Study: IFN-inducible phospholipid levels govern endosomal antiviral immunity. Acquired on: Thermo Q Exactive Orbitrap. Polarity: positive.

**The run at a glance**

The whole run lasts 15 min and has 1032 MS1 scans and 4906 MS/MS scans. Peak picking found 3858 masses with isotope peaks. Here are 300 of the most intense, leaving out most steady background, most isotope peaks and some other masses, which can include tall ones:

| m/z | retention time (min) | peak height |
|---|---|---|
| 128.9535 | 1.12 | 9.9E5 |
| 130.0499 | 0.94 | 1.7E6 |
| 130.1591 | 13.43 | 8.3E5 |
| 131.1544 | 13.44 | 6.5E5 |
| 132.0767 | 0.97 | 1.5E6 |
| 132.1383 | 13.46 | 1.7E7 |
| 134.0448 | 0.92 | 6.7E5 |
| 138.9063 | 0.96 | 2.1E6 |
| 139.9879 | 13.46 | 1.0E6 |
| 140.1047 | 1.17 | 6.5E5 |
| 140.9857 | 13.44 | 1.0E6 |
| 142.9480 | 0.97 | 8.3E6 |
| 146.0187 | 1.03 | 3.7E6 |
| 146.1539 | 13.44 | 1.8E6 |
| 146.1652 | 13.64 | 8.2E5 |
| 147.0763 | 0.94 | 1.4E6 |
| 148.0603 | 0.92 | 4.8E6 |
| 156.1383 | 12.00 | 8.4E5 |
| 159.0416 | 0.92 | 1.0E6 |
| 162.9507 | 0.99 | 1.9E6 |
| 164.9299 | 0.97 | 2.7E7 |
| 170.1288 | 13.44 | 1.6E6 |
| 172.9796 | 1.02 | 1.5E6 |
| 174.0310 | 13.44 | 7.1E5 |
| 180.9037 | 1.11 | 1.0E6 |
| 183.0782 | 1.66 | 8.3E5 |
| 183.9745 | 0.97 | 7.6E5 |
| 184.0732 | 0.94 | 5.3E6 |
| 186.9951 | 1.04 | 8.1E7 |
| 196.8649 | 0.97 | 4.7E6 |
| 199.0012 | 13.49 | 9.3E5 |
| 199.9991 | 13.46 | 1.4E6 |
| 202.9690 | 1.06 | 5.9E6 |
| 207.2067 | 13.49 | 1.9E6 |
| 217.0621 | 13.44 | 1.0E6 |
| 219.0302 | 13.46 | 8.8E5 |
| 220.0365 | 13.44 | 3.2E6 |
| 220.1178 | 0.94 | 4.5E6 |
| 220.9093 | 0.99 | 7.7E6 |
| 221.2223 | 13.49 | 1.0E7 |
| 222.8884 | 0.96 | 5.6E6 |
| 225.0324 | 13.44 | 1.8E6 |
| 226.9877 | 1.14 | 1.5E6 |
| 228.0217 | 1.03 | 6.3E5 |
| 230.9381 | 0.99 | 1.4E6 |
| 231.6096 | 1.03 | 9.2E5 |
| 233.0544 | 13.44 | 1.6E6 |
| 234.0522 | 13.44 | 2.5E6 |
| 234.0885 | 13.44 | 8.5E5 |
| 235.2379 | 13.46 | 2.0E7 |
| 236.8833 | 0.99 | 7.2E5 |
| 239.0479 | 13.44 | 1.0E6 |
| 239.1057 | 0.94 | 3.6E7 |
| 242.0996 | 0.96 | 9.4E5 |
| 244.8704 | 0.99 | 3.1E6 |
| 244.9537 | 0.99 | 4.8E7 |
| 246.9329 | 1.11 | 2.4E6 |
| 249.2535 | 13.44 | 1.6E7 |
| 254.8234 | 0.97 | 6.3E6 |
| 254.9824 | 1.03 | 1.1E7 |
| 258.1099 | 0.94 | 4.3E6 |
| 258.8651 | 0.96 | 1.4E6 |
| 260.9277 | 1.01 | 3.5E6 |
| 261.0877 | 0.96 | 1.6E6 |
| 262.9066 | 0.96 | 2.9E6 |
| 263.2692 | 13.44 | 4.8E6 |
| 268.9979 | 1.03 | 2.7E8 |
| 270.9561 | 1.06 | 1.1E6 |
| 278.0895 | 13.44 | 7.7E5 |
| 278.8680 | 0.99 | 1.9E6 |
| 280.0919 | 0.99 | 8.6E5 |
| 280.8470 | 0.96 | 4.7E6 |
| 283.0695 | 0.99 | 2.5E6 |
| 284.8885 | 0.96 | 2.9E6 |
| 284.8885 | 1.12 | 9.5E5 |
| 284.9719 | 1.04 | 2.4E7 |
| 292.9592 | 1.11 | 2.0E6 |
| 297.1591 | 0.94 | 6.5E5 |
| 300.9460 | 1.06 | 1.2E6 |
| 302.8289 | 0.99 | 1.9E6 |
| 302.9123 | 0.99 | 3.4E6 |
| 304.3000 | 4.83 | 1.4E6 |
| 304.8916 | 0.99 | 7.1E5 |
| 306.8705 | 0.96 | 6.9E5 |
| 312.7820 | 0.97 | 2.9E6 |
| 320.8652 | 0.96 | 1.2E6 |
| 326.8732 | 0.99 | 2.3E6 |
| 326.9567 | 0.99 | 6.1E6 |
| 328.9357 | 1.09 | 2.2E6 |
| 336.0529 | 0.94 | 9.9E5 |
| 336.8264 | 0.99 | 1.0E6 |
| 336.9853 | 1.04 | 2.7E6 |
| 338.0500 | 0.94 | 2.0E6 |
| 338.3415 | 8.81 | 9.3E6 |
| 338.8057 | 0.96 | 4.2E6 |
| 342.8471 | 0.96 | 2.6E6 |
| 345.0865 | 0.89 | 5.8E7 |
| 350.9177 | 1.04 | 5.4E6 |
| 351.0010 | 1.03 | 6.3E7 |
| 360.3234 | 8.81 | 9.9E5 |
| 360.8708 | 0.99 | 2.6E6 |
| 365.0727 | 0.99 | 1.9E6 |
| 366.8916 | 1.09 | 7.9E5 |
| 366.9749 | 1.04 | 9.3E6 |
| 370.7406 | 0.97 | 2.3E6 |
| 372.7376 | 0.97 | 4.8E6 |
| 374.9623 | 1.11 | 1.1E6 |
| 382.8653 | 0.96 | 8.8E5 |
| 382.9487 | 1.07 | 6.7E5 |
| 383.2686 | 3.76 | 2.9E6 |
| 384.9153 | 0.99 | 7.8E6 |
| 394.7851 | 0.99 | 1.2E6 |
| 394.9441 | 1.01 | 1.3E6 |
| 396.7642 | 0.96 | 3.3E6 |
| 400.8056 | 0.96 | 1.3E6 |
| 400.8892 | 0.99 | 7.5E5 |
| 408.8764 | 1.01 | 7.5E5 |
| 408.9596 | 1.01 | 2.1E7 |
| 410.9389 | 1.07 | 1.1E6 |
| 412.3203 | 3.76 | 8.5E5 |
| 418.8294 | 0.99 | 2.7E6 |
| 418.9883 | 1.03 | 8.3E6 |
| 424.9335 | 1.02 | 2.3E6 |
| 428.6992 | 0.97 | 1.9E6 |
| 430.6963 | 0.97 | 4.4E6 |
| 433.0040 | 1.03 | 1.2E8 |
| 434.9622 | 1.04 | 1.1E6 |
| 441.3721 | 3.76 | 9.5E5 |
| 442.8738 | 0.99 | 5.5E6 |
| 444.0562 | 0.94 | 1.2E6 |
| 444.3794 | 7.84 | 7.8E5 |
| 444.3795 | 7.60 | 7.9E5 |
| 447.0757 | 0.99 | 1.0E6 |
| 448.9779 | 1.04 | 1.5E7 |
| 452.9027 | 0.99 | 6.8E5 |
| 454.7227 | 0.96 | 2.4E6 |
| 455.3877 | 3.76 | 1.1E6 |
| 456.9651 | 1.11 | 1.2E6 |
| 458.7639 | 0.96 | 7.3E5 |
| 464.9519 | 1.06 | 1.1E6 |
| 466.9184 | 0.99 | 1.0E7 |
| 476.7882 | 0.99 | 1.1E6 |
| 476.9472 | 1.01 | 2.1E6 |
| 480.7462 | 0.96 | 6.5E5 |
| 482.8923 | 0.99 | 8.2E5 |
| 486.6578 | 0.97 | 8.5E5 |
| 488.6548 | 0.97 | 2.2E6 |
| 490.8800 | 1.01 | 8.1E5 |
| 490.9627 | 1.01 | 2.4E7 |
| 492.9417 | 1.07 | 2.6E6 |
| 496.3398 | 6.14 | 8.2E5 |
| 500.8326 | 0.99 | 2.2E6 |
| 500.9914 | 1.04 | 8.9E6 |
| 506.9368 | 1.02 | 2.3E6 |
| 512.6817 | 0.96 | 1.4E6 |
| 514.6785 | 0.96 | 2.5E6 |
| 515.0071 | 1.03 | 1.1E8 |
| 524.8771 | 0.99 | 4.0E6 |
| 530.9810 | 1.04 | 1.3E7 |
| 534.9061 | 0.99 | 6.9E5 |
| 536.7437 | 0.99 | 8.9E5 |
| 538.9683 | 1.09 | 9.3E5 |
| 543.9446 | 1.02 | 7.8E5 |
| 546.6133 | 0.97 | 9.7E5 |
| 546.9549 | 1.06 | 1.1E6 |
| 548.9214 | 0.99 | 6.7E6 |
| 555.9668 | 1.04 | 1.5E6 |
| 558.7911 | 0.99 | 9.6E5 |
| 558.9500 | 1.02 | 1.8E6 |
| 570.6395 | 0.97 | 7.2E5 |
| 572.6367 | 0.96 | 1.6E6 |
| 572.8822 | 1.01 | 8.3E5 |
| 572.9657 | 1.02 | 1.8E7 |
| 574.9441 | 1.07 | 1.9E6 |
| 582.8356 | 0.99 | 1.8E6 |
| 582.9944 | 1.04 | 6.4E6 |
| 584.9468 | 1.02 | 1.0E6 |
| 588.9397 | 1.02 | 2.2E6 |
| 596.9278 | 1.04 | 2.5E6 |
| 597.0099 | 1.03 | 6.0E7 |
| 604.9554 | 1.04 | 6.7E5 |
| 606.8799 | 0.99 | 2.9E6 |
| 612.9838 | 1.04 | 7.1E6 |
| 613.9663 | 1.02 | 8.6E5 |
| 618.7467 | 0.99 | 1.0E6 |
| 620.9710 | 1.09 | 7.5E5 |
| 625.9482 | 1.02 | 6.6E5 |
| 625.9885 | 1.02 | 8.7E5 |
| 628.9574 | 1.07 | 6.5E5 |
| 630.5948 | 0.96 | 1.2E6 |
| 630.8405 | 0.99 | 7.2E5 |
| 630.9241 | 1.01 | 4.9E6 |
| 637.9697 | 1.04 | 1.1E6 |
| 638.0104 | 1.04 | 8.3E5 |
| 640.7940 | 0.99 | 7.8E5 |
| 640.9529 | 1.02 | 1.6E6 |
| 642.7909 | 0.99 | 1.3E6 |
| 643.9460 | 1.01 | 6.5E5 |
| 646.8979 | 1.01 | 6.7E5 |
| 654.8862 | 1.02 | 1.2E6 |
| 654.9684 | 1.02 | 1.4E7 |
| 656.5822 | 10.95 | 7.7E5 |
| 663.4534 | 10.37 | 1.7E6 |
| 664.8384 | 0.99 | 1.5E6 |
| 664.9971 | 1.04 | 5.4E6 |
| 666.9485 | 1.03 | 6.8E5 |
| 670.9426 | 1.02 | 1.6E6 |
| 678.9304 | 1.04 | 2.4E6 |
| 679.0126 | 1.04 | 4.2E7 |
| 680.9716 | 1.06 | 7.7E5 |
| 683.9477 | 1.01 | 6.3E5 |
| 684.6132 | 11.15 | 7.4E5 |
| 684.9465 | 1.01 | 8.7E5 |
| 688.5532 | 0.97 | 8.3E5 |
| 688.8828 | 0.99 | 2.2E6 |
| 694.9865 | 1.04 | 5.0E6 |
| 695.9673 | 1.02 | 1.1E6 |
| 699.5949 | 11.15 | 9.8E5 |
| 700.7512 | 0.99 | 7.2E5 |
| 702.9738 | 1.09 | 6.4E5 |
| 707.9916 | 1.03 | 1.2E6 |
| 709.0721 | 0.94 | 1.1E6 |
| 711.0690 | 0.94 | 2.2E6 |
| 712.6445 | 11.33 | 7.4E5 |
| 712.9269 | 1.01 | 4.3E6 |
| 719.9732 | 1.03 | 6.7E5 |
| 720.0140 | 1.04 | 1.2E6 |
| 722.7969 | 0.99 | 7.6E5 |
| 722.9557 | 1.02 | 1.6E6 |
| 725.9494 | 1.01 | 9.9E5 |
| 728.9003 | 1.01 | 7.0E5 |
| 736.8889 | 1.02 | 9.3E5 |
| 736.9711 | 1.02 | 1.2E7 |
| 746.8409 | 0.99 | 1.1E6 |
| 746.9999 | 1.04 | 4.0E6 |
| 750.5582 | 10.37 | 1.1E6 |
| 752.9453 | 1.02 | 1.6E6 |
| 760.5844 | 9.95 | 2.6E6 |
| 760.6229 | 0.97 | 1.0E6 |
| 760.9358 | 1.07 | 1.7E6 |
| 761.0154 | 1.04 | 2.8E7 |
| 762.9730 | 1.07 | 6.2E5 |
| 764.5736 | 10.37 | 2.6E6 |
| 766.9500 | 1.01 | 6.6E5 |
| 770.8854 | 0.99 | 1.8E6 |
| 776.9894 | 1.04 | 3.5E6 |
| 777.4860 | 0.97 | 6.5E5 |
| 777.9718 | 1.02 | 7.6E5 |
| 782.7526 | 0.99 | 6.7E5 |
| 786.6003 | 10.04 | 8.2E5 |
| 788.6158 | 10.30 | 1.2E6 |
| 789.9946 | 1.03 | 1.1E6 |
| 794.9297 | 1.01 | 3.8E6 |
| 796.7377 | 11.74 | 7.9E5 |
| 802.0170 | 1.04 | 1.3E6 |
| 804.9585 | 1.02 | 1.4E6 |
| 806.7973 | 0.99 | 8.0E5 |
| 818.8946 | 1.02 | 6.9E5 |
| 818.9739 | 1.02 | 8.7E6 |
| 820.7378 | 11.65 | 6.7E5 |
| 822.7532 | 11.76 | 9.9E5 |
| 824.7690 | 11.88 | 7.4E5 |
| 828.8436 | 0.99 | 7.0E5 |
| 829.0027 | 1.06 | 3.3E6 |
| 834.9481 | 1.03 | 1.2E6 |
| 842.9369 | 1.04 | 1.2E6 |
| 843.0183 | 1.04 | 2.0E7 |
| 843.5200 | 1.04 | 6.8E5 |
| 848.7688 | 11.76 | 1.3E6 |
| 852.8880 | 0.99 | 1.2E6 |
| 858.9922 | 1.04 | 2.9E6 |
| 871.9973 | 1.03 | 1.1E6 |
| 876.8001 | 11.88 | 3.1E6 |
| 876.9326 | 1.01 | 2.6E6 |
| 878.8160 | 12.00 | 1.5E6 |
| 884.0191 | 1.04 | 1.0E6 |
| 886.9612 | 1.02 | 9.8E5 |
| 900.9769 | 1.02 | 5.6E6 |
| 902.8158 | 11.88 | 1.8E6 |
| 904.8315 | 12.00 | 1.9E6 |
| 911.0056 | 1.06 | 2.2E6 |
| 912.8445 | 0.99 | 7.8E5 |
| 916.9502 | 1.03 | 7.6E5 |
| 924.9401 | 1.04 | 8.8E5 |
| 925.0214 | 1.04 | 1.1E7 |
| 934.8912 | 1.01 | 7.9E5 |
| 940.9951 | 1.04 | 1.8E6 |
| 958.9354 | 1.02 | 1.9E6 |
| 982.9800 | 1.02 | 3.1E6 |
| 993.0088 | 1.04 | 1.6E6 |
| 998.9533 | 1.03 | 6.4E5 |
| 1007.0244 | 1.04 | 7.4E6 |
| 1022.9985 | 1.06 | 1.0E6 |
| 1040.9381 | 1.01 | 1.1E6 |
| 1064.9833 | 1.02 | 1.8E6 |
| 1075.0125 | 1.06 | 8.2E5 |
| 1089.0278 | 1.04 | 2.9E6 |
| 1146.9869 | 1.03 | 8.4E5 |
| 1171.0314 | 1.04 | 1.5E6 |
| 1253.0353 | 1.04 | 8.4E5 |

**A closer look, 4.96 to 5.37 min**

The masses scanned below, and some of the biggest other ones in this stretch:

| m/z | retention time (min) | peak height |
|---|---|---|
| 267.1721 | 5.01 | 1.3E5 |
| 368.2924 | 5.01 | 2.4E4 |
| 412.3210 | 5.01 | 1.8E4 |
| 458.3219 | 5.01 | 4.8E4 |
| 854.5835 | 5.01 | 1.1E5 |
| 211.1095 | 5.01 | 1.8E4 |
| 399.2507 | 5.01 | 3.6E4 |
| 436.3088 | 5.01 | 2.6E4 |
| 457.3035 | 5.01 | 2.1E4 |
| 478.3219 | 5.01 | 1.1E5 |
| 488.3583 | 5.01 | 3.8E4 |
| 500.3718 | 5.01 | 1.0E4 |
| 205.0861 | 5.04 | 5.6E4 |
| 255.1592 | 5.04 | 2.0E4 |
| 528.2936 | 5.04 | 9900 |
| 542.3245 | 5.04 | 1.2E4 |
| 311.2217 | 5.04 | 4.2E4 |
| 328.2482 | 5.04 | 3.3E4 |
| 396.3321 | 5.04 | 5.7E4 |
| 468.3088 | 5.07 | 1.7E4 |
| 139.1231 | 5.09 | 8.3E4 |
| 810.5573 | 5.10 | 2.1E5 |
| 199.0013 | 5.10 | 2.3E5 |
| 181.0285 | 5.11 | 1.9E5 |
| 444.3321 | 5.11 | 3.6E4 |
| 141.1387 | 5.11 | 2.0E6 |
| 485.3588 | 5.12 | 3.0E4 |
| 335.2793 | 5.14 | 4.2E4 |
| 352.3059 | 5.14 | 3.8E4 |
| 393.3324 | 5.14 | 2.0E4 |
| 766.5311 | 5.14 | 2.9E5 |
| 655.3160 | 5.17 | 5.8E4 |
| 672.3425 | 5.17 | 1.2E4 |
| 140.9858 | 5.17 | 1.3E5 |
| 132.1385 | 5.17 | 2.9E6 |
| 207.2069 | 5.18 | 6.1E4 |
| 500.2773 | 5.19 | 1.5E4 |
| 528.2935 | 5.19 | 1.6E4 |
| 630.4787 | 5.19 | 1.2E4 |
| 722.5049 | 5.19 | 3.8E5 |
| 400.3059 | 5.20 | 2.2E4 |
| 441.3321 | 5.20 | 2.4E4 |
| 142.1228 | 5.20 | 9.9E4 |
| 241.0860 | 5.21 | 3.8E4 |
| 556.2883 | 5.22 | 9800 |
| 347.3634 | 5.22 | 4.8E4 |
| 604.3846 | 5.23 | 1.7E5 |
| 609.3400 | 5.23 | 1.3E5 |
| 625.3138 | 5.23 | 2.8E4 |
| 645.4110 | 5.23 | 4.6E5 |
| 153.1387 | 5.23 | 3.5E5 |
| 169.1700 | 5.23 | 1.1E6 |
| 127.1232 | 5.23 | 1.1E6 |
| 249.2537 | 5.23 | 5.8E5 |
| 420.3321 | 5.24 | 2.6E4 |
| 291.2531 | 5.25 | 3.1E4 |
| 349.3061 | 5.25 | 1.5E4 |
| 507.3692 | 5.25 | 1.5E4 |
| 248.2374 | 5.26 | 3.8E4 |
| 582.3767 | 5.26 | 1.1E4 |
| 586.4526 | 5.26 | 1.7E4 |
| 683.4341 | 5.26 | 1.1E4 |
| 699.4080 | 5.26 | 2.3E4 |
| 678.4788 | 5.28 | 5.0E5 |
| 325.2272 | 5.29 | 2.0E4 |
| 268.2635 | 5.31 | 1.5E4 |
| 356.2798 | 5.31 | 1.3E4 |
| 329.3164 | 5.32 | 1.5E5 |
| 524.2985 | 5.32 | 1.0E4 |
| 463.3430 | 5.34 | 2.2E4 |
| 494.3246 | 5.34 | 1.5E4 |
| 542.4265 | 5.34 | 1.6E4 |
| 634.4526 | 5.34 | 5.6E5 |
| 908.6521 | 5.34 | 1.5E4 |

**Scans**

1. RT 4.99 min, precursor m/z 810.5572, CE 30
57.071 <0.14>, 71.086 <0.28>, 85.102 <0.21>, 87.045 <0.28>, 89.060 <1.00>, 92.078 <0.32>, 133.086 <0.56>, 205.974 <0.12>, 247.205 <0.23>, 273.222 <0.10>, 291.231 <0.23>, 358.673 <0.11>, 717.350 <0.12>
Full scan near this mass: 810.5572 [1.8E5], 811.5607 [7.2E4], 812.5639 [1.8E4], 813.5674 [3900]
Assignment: C41H80NO14+; most likely C41H76O14 as [M+NH4]+. No structure assigned. Confidence 0.94.
Structure candidates for C41H76O14 [M+NH4]+, most likely first: CCCCCCCCCc1ccc(OCCOCCOCCOCCOCCOCCOCCOCCOCCOCCOCCOCCOCCO)cc1 44%; CCCCCC(C)(CC)c1ccc(OCCOCCOCCOCCOCCOCCOCCOCCOCCOCCOCCOCCOCCO)cc1 4%; CCCCCCC(C)(C)c1ccc(OCCOCCOCCOCCOCCOCCOCCOCCOCCOCCOCCOCCOCCO)cc1 4%; CCC(C)CCC(CC)c1ccc(OCCOCCOCCOCCOCCOCCOCCOCCOCCOCCOCCOCCOCCO)cc1 3%; not listed 45%
Peaks: 57.071 = C4H9+; 71.086 = C5H11+; 85.102 = C6H13+; 87.045 = C4H7O2+; 89.060 = C4H9O2+; 133.086 = C6H13O3+; 273.222 = C19H29O+

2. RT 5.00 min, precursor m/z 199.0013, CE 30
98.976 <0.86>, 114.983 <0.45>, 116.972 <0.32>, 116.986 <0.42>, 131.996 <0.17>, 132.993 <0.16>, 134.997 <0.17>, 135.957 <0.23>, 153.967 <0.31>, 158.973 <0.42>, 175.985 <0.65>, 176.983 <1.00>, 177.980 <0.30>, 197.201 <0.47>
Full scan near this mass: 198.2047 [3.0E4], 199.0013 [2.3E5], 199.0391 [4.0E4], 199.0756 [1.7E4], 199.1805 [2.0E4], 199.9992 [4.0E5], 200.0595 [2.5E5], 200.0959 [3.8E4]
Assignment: Likely inorganic or metal-containing ion. Confidence 0.80.

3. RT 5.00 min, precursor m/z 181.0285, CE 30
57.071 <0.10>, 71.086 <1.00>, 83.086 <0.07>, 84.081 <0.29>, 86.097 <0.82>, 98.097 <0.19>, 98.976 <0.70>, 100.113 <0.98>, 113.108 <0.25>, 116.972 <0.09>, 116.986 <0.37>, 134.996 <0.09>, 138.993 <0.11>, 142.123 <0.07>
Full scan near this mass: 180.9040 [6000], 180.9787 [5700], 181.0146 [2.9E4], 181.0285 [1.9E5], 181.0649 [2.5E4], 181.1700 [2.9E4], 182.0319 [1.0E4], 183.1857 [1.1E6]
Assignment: No annotation.

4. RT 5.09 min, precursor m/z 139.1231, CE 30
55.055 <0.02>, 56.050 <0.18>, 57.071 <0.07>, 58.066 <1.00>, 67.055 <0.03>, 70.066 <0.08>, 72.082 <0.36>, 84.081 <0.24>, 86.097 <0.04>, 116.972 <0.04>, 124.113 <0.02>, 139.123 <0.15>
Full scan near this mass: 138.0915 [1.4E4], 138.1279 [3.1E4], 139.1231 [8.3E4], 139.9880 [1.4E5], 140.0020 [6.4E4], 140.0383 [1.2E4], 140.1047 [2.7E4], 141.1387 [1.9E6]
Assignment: Ion formula C8H15N2+; adduct and structure open. Confidence 1.00.
Peaks: 56.050 = C3H6N+ (loss of C5H9N); 57.071 = C4H9+ (loss of C4H6N2); 58.066 = C3H8N+ (loss of C5H7N); 70.066 = C4H8N+ (loss of C4H7N); 72.082 = C4H10N+ (loss of C4H5N); 84.081 = C5H10N+ (loss of C3H5N); 139.123 = C8H15N2+ precursor

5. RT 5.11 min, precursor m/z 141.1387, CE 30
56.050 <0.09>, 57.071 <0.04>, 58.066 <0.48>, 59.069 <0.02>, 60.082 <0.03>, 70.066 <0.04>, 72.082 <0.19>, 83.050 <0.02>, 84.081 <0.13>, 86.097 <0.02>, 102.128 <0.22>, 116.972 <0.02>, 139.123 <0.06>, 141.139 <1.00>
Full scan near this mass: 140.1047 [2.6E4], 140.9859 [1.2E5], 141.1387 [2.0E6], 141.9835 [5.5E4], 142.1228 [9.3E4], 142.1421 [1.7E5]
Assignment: C8H17N2+; most likely C8H16N2 as [M+H]+. No structure assigned. Confidence 0.72.
Peaks: 56.050 = C3H6N+ (loss of C5H11N); 57.071 = C4H9+ (loss of C4H8N2); 58.066 = C3H8N+ (loss of C5H9N); 60.082 = C3H10N+ (loss of C5H7N); 70.066 = C4H8N+ (loss of C4H9N); 72.082 = C4H10N+ (loss of C4H7N); 84.081 = C5H10N+ (loss of C3H7N); 86.097 = C5H12N+ (loss of C3H5N); 102.128 = C6H16N+ (loss of C2HN); 141.139 = C8H17N2+ precursor

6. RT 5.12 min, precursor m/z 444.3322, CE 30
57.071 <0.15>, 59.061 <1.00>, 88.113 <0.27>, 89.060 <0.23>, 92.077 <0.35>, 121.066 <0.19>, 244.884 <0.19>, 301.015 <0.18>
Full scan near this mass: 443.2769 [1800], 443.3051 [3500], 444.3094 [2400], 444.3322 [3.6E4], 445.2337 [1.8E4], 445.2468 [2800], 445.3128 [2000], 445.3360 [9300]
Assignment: Low-mass fragments fit 121.066 C8H9O+, 89.060 C4H9O2+, 88.113 C5H14N+. Possible markers: 89.060 (polyethylene glycol unit).

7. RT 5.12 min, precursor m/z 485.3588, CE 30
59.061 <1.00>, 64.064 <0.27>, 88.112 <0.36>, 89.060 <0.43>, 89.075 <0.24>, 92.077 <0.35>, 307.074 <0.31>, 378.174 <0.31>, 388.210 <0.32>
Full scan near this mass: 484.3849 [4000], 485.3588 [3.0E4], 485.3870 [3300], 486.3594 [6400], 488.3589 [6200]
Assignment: Low-mass fragments fit 89.060 C4H9O2+, 88.112 C5H14N+. Possible markers: 89.060 (polyethylene glycol unit).

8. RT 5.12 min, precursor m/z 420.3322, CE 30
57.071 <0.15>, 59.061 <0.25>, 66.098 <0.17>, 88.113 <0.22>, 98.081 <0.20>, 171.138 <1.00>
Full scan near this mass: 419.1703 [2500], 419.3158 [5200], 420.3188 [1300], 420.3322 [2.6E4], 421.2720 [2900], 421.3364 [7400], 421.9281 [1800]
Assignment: Best ion formula, uncertain: C22H46NO6+. A better scan would help confirm this.

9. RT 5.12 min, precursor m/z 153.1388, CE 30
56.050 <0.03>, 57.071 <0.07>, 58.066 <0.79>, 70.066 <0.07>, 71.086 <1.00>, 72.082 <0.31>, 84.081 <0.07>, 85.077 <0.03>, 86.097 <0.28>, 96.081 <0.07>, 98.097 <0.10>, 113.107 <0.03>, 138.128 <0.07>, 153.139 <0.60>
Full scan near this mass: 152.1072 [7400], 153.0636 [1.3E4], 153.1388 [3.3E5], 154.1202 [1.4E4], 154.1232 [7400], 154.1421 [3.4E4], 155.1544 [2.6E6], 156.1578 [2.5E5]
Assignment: Ion formula C9H17N2+; adduct and structure open. Confidence 0.99.
Peaks: 57.071 = C4H9+ (loss of C5H8N2); 58.066 = C3H8N+ (loss of C6H9N); 70.066 = C4H8N+ (loss of C5H9N); 71.086 = C5H11+ (loss of C4H6N2); 72.082 = C4H10N+ (loss of C5H7N); 84.081 = C5H10N+ (loss of C4H7N); 86.097 = C5H12N+ (loss of C4H5N); 96.081 = C6H10N+ (loss of C3H7N); 98.097 = C6H12N+ (loss of C3H5N); 153.139 = C9H17N2+ precursor

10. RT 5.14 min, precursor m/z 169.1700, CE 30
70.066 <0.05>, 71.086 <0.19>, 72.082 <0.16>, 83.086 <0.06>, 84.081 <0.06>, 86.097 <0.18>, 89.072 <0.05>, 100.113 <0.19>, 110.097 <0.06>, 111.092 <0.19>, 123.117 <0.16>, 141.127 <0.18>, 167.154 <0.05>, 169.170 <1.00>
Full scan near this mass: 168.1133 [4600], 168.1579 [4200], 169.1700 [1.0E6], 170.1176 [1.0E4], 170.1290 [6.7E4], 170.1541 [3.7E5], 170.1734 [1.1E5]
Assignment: Best ion formula, uncertain: C10H21N2+. Confidence 0.56.
Peaks: 70.066 = C4H8N+ (loss of C6H13N); 71.086 = C5H11+ (loss of C5H10N2); 72.082 = C4H10N+ (loss of C6H11N); 83.086 = C6H11+ (loss of C4H10N2); 84.081 = C5H10N+ (loss of C5H11N); 86.097 = C5H12N+ (loss of C5H9N); 100.113 = C6H14N+ (loss of C4H7N); 110.097 = C7H12N+ (loss of C3H9N); 111.092 = C6H11N2+ (loss of C4H10); 123.117 = C9H15+ (loss of CH6N2); 169.170 = C10H21N2+ precursor

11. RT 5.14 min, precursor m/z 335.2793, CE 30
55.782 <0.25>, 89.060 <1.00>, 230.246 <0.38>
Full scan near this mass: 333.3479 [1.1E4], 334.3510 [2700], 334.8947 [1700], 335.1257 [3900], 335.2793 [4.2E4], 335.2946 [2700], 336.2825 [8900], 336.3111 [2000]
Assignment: C18H39O5+; most likely C18H38O5 as [M+H]+. No structure assigned. A better scan would help confirm this. Confidence 0.84.
Structure candidates for C18H38O5 [M+H]+, most likely first: 2-[2-[2-(2-decoxyethoxy)ethoxy]ethoxy]ethanol, CCCCCCCCCCOCCOCCOCCOCCO 38%; 2-[2-(2-dodecylperoxyethoxy)ethoxy]ethanol, CCCCCCCCCCCCOOCCOCCOCCO 7%; not listed 55%

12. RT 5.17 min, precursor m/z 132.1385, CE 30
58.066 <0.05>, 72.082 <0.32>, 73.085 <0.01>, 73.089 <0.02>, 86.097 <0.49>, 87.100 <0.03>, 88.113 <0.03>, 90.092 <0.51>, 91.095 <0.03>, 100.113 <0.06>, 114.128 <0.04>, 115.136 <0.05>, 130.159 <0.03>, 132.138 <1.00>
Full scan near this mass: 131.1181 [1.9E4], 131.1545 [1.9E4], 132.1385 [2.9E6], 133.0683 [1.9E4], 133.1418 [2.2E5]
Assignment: Ion formula C7H18NO+; adduct and structure open. Confidence 1.00.
Peaks: 58.066 = C3H8N+ (loss of C4H10O); 72.082 = C4H10N+ (loss of C3H8O); 86.097 = C5H12N+ (loss of C2H6O); 88.113 = C5H14N+ (loss of C2H4O); 90.092 = C4H12NO+ (loss of C3H6); 100.113 = C6H14N+ (loss of CH4O); 114.128 = C7H16N+ (loss of H2O); 132.138 = C7H18NO+ precursor

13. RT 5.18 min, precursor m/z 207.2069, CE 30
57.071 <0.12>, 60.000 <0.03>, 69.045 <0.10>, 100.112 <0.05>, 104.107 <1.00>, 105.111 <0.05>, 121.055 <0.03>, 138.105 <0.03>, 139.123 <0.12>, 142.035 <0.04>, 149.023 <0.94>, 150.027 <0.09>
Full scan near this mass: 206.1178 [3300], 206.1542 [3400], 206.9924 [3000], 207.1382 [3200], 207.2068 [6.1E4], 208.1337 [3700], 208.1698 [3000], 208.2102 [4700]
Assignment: Best ion formula, uncertain: C10H27N2O2+. The call may need more than this one scan. Confidence 0.72.
Peaks: 57.071 = C4H9+; 100.112 = C6H14N+; 104.107 = C5H14NO+

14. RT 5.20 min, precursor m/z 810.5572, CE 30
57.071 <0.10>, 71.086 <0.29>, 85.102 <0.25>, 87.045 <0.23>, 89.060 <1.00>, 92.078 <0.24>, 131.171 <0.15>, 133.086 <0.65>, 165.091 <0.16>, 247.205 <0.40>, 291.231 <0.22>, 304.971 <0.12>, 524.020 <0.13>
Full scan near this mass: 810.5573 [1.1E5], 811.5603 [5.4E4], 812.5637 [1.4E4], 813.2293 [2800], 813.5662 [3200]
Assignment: C41H80NO14+; most likely C41H76O14 as [M+NH4]+. No structure assigned. Confidence 0.94. Class: Phenol ethers.
Structure candidates for C41H76O14 [M+NH4]+, most likely first: CCCCCCCCCc1ccc(OCCOCCOCCOCCOCCOCCOCCOCCOCCOCCOCCOCCOCCO)cc1 44%; CCCCCC(C)(CC)c1ccc(OCCOCCOCCOCCOCCOCCOCCOCCOCCOCCOCCOCCOCCO)cc1 4%; CCCCCCC(C)(C)c1ccc(OCCOCCOCCOCCOCCOCCOCCOCCOCCOCCOCCOCCOCCO)cc1 4%; CCC(C)CCC(CC)c1ccc(OCCOCCOCCOCCOCCOCCOCCOCCOCCOCCOCCOCCOCCO)cc1 3%; not listed 45%
Peaks: 57.071 = C4H9+; 71.086 = C5H11+; 85.102 = C6H13+; 87.045 = C4H7O2+; 89.060 = C4H9O2+; 133.086 = C6H13O3+

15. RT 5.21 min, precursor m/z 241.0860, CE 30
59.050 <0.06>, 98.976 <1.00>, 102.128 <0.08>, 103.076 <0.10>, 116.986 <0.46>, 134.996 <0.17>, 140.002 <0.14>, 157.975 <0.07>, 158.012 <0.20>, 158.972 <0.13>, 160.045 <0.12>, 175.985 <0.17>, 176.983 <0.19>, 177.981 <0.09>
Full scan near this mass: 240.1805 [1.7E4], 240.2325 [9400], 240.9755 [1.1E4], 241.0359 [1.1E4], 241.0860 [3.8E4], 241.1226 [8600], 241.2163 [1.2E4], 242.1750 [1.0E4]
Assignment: Low-mass fragments fit 103.076 C5H11O2+, 102.128 C6H16N+. The spectrum may be mixed.

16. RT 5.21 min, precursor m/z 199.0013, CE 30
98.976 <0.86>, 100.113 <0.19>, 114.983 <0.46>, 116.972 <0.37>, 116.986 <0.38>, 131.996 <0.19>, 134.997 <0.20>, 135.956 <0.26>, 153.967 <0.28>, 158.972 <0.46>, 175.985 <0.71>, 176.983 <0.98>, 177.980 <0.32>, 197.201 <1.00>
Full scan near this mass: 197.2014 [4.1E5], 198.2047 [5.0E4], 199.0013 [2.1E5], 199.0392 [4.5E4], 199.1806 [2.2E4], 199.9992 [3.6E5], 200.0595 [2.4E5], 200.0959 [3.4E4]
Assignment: Likely inorganic or metal-containing ion. A better scan would help confirm this. Confidence 0.78.

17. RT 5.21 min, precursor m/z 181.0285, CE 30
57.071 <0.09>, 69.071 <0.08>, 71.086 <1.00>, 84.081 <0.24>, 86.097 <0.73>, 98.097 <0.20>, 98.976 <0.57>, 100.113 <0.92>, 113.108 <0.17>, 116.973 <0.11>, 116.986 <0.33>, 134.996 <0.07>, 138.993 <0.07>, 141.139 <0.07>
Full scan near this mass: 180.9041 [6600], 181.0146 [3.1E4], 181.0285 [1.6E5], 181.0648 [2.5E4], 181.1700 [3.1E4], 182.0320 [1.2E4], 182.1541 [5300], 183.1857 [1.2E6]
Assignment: Low-mass fragments fit 69.071 C5H9+.

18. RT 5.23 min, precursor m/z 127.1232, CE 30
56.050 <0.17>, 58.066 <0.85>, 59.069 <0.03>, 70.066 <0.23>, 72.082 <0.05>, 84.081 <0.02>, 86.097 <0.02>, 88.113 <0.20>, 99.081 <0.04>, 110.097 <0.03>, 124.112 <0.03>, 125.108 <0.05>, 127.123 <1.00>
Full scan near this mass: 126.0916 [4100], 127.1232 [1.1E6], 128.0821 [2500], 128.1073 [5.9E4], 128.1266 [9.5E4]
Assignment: C7H15N2+; most likely C7H14N2 as [M+H]+. No structure assigned. Confidence 0.71.
Peaks: 56.050 = C3H6N+ (loss of C4H9N); 58.066 = C3H8N+ (loss of C4H7N); 70.066 = C4H8N+ (loss of C3H7N); 72.082 = C4H10N+ (loss of C3H5N); 88.113 = C5H14N+ (loss of C2HN); 110.097 = C7H12N+ (loss of NH3); 127.123 = C7H15N2+ precursor

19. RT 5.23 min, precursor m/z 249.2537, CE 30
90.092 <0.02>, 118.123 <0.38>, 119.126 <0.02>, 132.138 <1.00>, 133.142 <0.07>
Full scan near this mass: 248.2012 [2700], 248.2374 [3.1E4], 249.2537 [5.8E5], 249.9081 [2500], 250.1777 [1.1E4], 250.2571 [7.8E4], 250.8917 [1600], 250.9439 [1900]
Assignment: Low-mass fragments fit 132.138 C7H18NO+, 118.123 C6H16NO+.

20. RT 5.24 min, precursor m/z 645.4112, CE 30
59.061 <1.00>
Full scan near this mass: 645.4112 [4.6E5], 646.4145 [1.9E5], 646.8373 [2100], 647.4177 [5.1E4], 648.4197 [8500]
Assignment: Ion formula C36H57N2O8+; adduct and structure open. Another ion of the same compound would help confirm this. Confidence 0.92.
Peaks: 59.061 = C2H7N2+

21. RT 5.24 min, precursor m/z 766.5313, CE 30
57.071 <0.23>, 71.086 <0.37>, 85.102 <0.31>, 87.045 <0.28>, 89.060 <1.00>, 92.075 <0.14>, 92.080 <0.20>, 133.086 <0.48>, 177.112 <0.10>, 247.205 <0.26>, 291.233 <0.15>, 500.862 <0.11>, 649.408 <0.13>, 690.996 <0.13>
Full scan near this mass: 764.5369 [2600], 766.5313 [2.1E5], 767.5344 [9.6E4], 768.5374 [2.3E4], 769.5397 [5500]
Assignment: Tentatively CCCCCCCCCc1ccc(OCCOCCOCCOCCOCCOCCOCCOCCOCCOCCOCCOCCO)cc1 or a related isomer (C39H72O13, [M+NH4]+). Confidence 0.53. Class: Phenol ethers.
Structure candidates for C39H72O13 [M+NH4]+, most likely first: CCCCCCCCCc1ccc(OCCOCCOCCOCCOCCOCCOCCOCCOCCOCCOCCOCCO)cc1 34%; CCCCCCC(C)(C)c1ccc(OCCOCCOCCOCCOCCOCCOCCOCCOCCOCCOCCOCCO)cc1 10%; CCC(C)CCC(CC)c1ccc(OCCOCCOCCOCCOCCOCCOCCOCCOCCOCCOCCOCCO)cc1 6%; CCCCC(CCCC)c1ccc(OCCOCCOCCOCCOCCOCCOCCOCCOCCOCCOCCOCCO)cc1 3%; not listed 47%
Peaks: 57.071 = C4H9+; 71.086 = C5H11+; 85.102 = C6H13+; 87.045 = C4H7O2+; 89.060 = C4H9O2+; 133.086 = C6H13O3+; 177.112 = C8H17O4+; 291.233 = C19H31O2+

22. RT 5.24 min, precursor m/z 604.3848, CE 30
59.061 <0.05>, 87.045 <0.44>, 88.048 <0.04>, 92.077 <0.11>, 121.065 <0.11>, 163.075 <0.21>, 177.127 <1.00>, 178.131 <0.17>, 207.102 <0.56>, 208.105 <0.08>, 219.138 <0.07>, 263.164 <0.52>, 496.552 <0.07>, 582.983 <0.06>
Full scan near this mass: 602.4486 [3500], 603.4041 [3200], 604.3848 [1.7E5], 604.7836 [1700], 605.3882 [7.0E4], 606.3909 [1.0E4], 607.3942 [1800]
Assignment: [M+NH4]+ of C34H50O8, probably Cc1cc(CCC(=O)OCCOCCOCCOC(=O)CCc2cc(C)c(O)c(C(C)(C)C)c2)cc(C(C)(C)C)c1O. Confidence 0.85. Class: Benzene and substituted derivatives.
Structure candidates for C34H50O8 [M+NH4]+, most likely first: Cc1cc(CCC(=O)OCCOCCOCCOC(=O)CCc2cc(C)c(O)c(C(C)(C)C)c2)cc(C(C)(C)C)c1O 85%; not listed 15%
Peaks: 87.045 = C4H7O2+; 121.065 = C8H9O+; 163.075 = C10H11O2+; 177.127 = C12H17O+ (*Cc1cc(C)c(O)c(C(C)(C)C)c1); 207.102 = C12H15O3+

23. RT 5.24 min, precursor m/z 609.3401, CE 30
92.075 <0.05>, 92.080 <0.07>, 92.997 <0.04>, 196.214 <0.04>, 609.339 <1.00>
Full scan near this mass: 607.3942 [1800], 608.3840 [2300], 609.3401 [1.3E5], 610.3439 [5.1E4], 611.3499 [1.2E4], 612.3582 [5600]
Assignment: Elutes with scan 22, and the two masses fit one molecule, C34H50O8, as [M+NH4]+ there and [M+Na]+ here. So this ion is probably C34H50NaO8+.

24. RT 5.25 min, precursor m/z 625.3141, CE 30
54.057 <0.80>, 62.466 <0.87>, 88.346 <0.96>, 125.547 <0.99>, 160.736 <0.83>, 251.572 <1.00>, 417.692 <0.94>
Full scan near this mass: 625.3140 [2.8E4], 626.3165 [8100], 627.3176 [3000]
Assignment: Appears at about the same time as scan 22, and together they fit one molecule, C34H50O8, as [M+NH4]+ there and [M+K]+ here. That would make the ion C34H50KO8+.

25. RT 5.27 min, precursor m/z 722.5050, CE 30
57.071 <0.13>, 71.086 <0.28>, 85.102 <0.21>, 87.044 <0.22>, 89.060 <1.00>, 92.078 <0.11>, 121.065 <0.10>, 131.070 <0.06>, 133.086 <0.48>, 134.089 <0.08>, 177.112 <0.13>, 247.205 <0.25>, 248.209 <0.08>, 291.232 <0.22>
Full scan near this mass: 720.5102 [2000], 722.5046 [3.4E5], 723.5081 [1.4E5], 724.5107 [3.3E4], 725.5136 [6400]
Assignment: Tentatively CCCCCCCCCc1ccc(OCCOCCOCCOCCOCCOCCOCCOCCOCCOCCOCCO)cc1 or a related isomer (C37H68O12, [M+NH4]+). Confidence 0.52. Class: Phenol ethers.
Structure candidates for C37H68O12 [M+NH4]+, most likely first: CCCCCCCCCc1ccc(OCCOCCOCCOCCOCCOCCOCCOCCOCCOCCOCCO)cc1 37%; CCCCCCC(C)(C)c1ccc(OCCOCCOCCOCCOCCOCCOCCOCCOCCOCCOCCO)cc1 11%; CCC(C)CCC(CC)c1ccc(OCCOCCOCCOCCOCCOCCOCCOCCOCCOCCOCCO)cc1 6%; not listed 46%
Peaks: 57.071 = C4H9+; 71.086 = C5H11+; 85.102 = C6H13+; 87.044 = C4H7O2+; 89.060 = C4H9O2+; 121.065 = C8H9O+; 131.070 = C6H11O3+; 133.086 = C6H13O3+; 177.112 = C8H17O4+

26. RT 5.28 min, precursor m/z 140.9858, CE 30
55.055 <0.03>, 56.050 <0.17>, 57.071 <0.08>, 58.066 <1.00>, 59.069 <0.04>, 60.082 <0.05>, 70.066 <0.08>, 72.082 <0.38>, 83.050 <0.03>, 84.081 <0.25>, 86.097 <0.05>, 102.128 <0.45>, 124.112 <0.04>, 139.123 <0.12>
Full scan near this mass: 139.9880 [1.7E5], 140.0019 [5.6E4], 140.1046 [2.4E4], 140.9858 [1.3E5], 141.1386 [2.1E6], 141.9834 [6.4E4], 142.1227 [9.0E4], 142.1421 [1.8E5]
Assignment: Unassigned. The spectrum may be mixed.

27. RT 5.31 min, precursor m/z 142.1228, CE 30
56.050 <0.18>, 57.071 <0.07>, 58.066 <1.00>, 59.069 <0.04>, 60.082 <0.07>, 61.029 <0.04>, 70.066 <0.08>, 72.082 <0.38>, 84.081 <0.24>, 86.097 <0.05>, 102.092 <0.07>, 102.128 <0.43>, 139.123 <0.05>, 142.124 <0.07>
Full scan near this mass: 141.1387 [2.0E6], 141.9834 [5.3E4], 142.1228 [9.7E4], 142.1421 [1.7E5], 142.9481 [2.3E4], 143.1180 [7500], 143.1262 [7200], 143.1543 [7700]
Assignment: C8H16NO+; most likely C8H15NO as [M+H]+. No structure assigned. Confidence 0.80. The spectrum may be mixed.
Peaks: 56.050 = C3H6N+ (loss of C5H10O); 57.071 = C4H9+ (loss of C4H7NO); 58.066 = C3H8N+ (loss of C5H8O); 60.082 = C3H10N+ (loss of C5H6O); 70.066 = C4H8N+ (loss of C4H8O); 72.082 = C4H10N+ (loss of C4H6O); 84.081 = C5H10N+ (loss of C3H6O); 86.097 = C5H12N+ (loss of C3H4O); 102.092 = C5H12NO+ (loss of C3H4); 142.124 = C8H16NO+ precursor

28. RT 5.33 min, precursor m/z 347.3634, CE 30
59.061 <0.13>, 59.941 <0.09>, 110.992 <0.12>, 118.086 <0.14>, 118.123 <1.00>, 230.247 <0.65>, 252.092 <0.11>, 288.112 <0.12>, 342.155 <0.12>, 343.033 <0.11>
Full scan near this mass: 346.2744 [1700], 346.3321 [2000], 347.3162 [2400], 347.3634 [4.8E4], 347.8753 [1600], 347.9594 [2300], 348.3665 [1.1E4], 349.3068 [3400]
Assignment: Low-mass fragments fit 118.123 C6H16NO+, 118.086 C5H12NO2+.

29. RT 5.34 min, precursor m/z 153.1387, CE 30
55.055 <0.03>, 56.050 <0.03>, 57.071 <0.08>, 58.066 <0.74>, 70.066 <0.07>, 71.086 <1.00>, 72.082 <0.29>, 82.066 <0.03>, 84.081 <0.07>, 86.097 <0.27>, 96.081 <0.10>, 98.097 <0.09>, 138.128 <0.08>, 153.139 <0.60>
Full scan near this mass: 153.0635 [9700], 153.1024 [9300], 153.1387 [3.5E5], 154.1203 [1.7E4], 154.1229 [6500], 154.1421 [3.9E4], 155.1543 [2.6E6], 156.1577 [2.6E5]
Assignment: Ion formula C9H17N2+; adduct and structure open. Confidence 0.99.
Peaks: 57.071 = C4H9+ (loss of C5H8N2); 58.066 = C3H8N+ (loss of C6H9N); 70.066 = C4H8N+ (loss of C5H9N); 71.086 = C5H11+ (loss of C4H6N2); 72.082 = C4H10N+ (loss of C5H7N); 84.081 = C5H10N+ (loss of C4H7N); 86.097 = C5H12N+ (loss of C4H5N); 96.081 = C6H10N+ (loss of C3H7N); 98.097 = C6H12N+ (loss of C3H5N); 153.139 = C9H17N2+ precursor

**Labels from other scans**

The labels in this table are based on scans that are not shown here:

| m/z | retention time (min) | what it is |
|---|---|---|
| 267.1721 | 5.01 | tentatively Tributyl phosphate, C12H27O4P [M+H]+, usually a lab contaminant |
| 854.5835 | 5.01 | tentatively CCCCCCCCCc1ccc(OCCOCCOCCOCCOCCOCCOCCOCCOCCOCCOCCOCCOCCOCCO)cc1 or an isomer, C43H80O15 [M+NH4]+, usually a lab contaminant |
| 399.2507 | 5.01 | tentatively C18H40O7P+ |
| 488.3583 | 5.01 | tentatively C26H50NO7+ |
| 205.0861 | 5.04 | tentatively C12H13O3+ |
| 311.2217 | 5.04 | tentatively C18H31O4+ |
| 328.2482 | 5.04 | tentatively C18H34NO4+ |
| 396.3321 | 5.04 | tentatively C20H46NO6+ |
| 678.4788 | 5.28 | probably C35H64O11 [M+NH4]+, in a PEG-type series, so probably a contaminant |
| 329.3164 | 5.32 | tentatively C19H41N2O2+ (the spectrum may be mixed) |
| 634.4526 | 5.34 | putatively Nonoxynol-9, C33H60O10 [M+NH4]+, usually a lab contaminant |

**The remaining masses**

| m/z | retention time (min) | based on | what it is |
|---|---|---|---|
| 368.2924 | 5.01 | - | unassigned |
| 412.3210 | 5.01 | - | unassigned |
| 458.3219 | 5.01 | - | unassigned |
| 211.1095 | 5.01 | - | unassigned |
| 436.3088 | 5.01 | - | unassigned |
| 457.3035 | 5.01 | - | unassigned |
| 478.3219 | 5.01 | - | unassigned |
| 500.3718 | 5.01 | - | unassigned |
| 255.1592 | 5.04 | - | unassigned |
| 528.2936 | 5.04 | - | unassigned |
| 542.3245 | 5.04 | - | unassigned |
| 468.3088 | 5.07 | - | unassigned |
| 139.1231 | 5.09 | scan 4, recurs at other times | C8H15N2+ (perhaps background, or a peak's tail) |
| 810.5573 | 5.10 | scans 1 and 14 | probably C41H76O14 [M+NH4]+, in a PEG-type series, so probably a contaminant |
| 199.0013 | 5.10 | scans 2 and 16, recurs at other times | probably an inorganic or metal-containing ion (perhaps background, or a peak's tail) |
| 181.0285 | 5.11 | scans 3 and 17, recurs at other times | unassigned (perhaps background, or a peak's tail) |
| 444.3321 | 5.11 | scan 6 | unassigned |
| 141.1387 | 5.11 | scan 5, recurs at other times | probably C8H16N2 [M+H]+ (perhaps background, or a peak's tail) |
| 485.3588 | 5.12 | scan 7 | unassigned |
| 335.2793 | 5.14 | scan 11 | probably C18H38O5 [M+H]+ |
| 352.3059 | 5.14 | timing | probably [M+NH4]+ of the molecule that gives 335.2793 (C18H38O5) |
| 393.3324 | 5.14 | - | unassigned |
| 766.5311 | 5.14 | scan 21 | tentatively CCCCCCCCCc1ccc(OCCOCCOCCOCCOCCOCCOCCOCCOCCOCCOCCOCCO)cc1 or an isomer, C39H72O13 [M+NH4]+, usually a lab contaminant |
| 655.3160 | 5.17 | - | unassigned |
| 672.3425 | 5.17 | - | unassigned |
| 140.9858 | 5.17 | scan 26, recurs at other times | unassigned (perhaps background, or a peak's tail) |
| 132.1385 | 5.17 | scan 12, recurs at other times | C7H18NO+ (perhaps background, or a peak's tail) |
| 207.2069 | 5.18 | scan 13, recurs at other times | tentatively C10H27N2O2+ (perhaps background, or a peak's tail) |
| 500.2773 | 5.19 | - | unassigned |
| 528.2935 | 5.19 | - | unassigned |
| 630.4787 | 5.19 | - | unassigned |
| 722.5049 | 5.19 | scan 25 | tentatively CCCCCCCCCc1ccc(OCCOCCOCCOCCOCCOCCOCCOCCOCCOCCOCCO)cc1 or an isomer, C37H68O12 [M+NH4]+, usually a lab contaminant |
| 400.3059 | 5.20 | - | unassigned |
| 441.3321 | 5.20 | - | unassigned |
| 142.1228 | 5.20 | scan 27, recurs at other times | probably C8H15NO [M+H]+ (the spectrum may be mixed) (perhaps background, or a peak's tail) |
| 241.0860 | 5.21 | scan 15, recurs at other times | unassigned (perhaps background, or a peak's tail) |
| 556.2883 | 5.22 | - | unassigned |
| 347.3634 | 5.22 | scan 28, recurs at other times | unassigned (perhaps background, or a peak's tail) |
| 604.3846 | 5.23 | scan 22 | likely Cc1cc(CCC(=O)OCCOCCOCCOC(=O)CCc2cc(C)c(O)c(C(C)(C)C)c2)cc(C(C)(C)C)c1O, C34H50O8 [M+NH4]+, usually a lab contaminant |
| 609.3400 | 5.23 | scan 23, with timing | probably [M+Na]+ of the molecule that gives 604.3846 (C34H50O8), usually a lab contaminant |
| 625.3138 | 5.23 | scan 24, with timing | probably [M+K]+ of the molecule that gives 604.3846 (C34H50O8), usually a lab contaminant |
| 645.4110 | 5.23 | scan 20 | probably C36H57N2O8+ |
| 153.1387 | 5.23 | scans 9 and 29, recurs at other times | C9H17N2+ (perhaps background, or a peak's tail) |
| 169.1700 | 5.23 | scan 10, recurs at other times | tentatively C10H21N2+ (perhaps background, or a peak's tail) |
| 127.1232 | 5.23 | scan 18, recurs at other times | probably C7H14N2 [M+H]+ (perhaps background, or a peak's tail) |
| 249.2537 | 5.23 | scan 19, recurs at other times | unassigned (perhaps background, or a peak's tail) |
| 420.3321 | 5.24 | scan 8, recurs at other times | tentatively C22H46NO6+ (perhaps background, or a peak's tail) |
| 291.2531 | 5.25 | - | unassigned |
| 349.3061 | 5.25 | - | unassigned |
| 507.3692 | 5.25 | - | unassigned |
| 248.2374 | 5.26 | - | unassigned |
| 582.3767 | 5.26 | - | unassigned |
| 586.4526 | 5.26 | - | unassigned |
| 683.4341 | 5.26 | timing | probably [M+Na]+ of the molecule that gives 678.4788 (C35H64O11), in a PEG-type series, so probably a contaminant |
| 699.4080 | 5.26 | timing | probably [M+K]+ of the molecule that gives 678.4788 (C35H64O11), in a PEG-type series, so probably a contaminant |
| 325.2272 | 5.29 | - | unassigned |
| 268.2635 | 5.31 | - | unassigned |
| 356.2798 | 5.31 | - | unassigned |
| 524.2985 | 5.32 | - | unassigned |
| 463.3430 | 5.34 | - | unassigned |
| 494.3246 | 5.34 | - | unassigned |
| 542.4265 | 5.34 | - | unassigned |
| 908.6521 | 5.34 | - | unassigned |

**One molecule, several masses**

- At 5.14 min, 2 masses probably come from one molecule, C18H38O5: 335.2793 [M+H]+ and 352.3059 [M+NH4]+.
- At 5.23 min, 3 masses probably come from one molecule, likely Cc1cc(CCC(=O)OCCOCCOCCOC(=O)CCc2cc(C)c(O)c(C(C)(C)C)c2)cc(C(C)(C)C)c1O (C34H50O8), usually a lab contaminant: 604.3846 [M+NH4]+, 609.3400 [M+Na]+ and 625.3138 [M+K]+.
- At 5.28 min, 3 masses probably come from one molecule, C35H64O11, in a PEG-type series, so probably a contaminant: 678.4788 [M+NH4]+, 683.4341 [M+Na]+ and 699.4080 [M+K]+.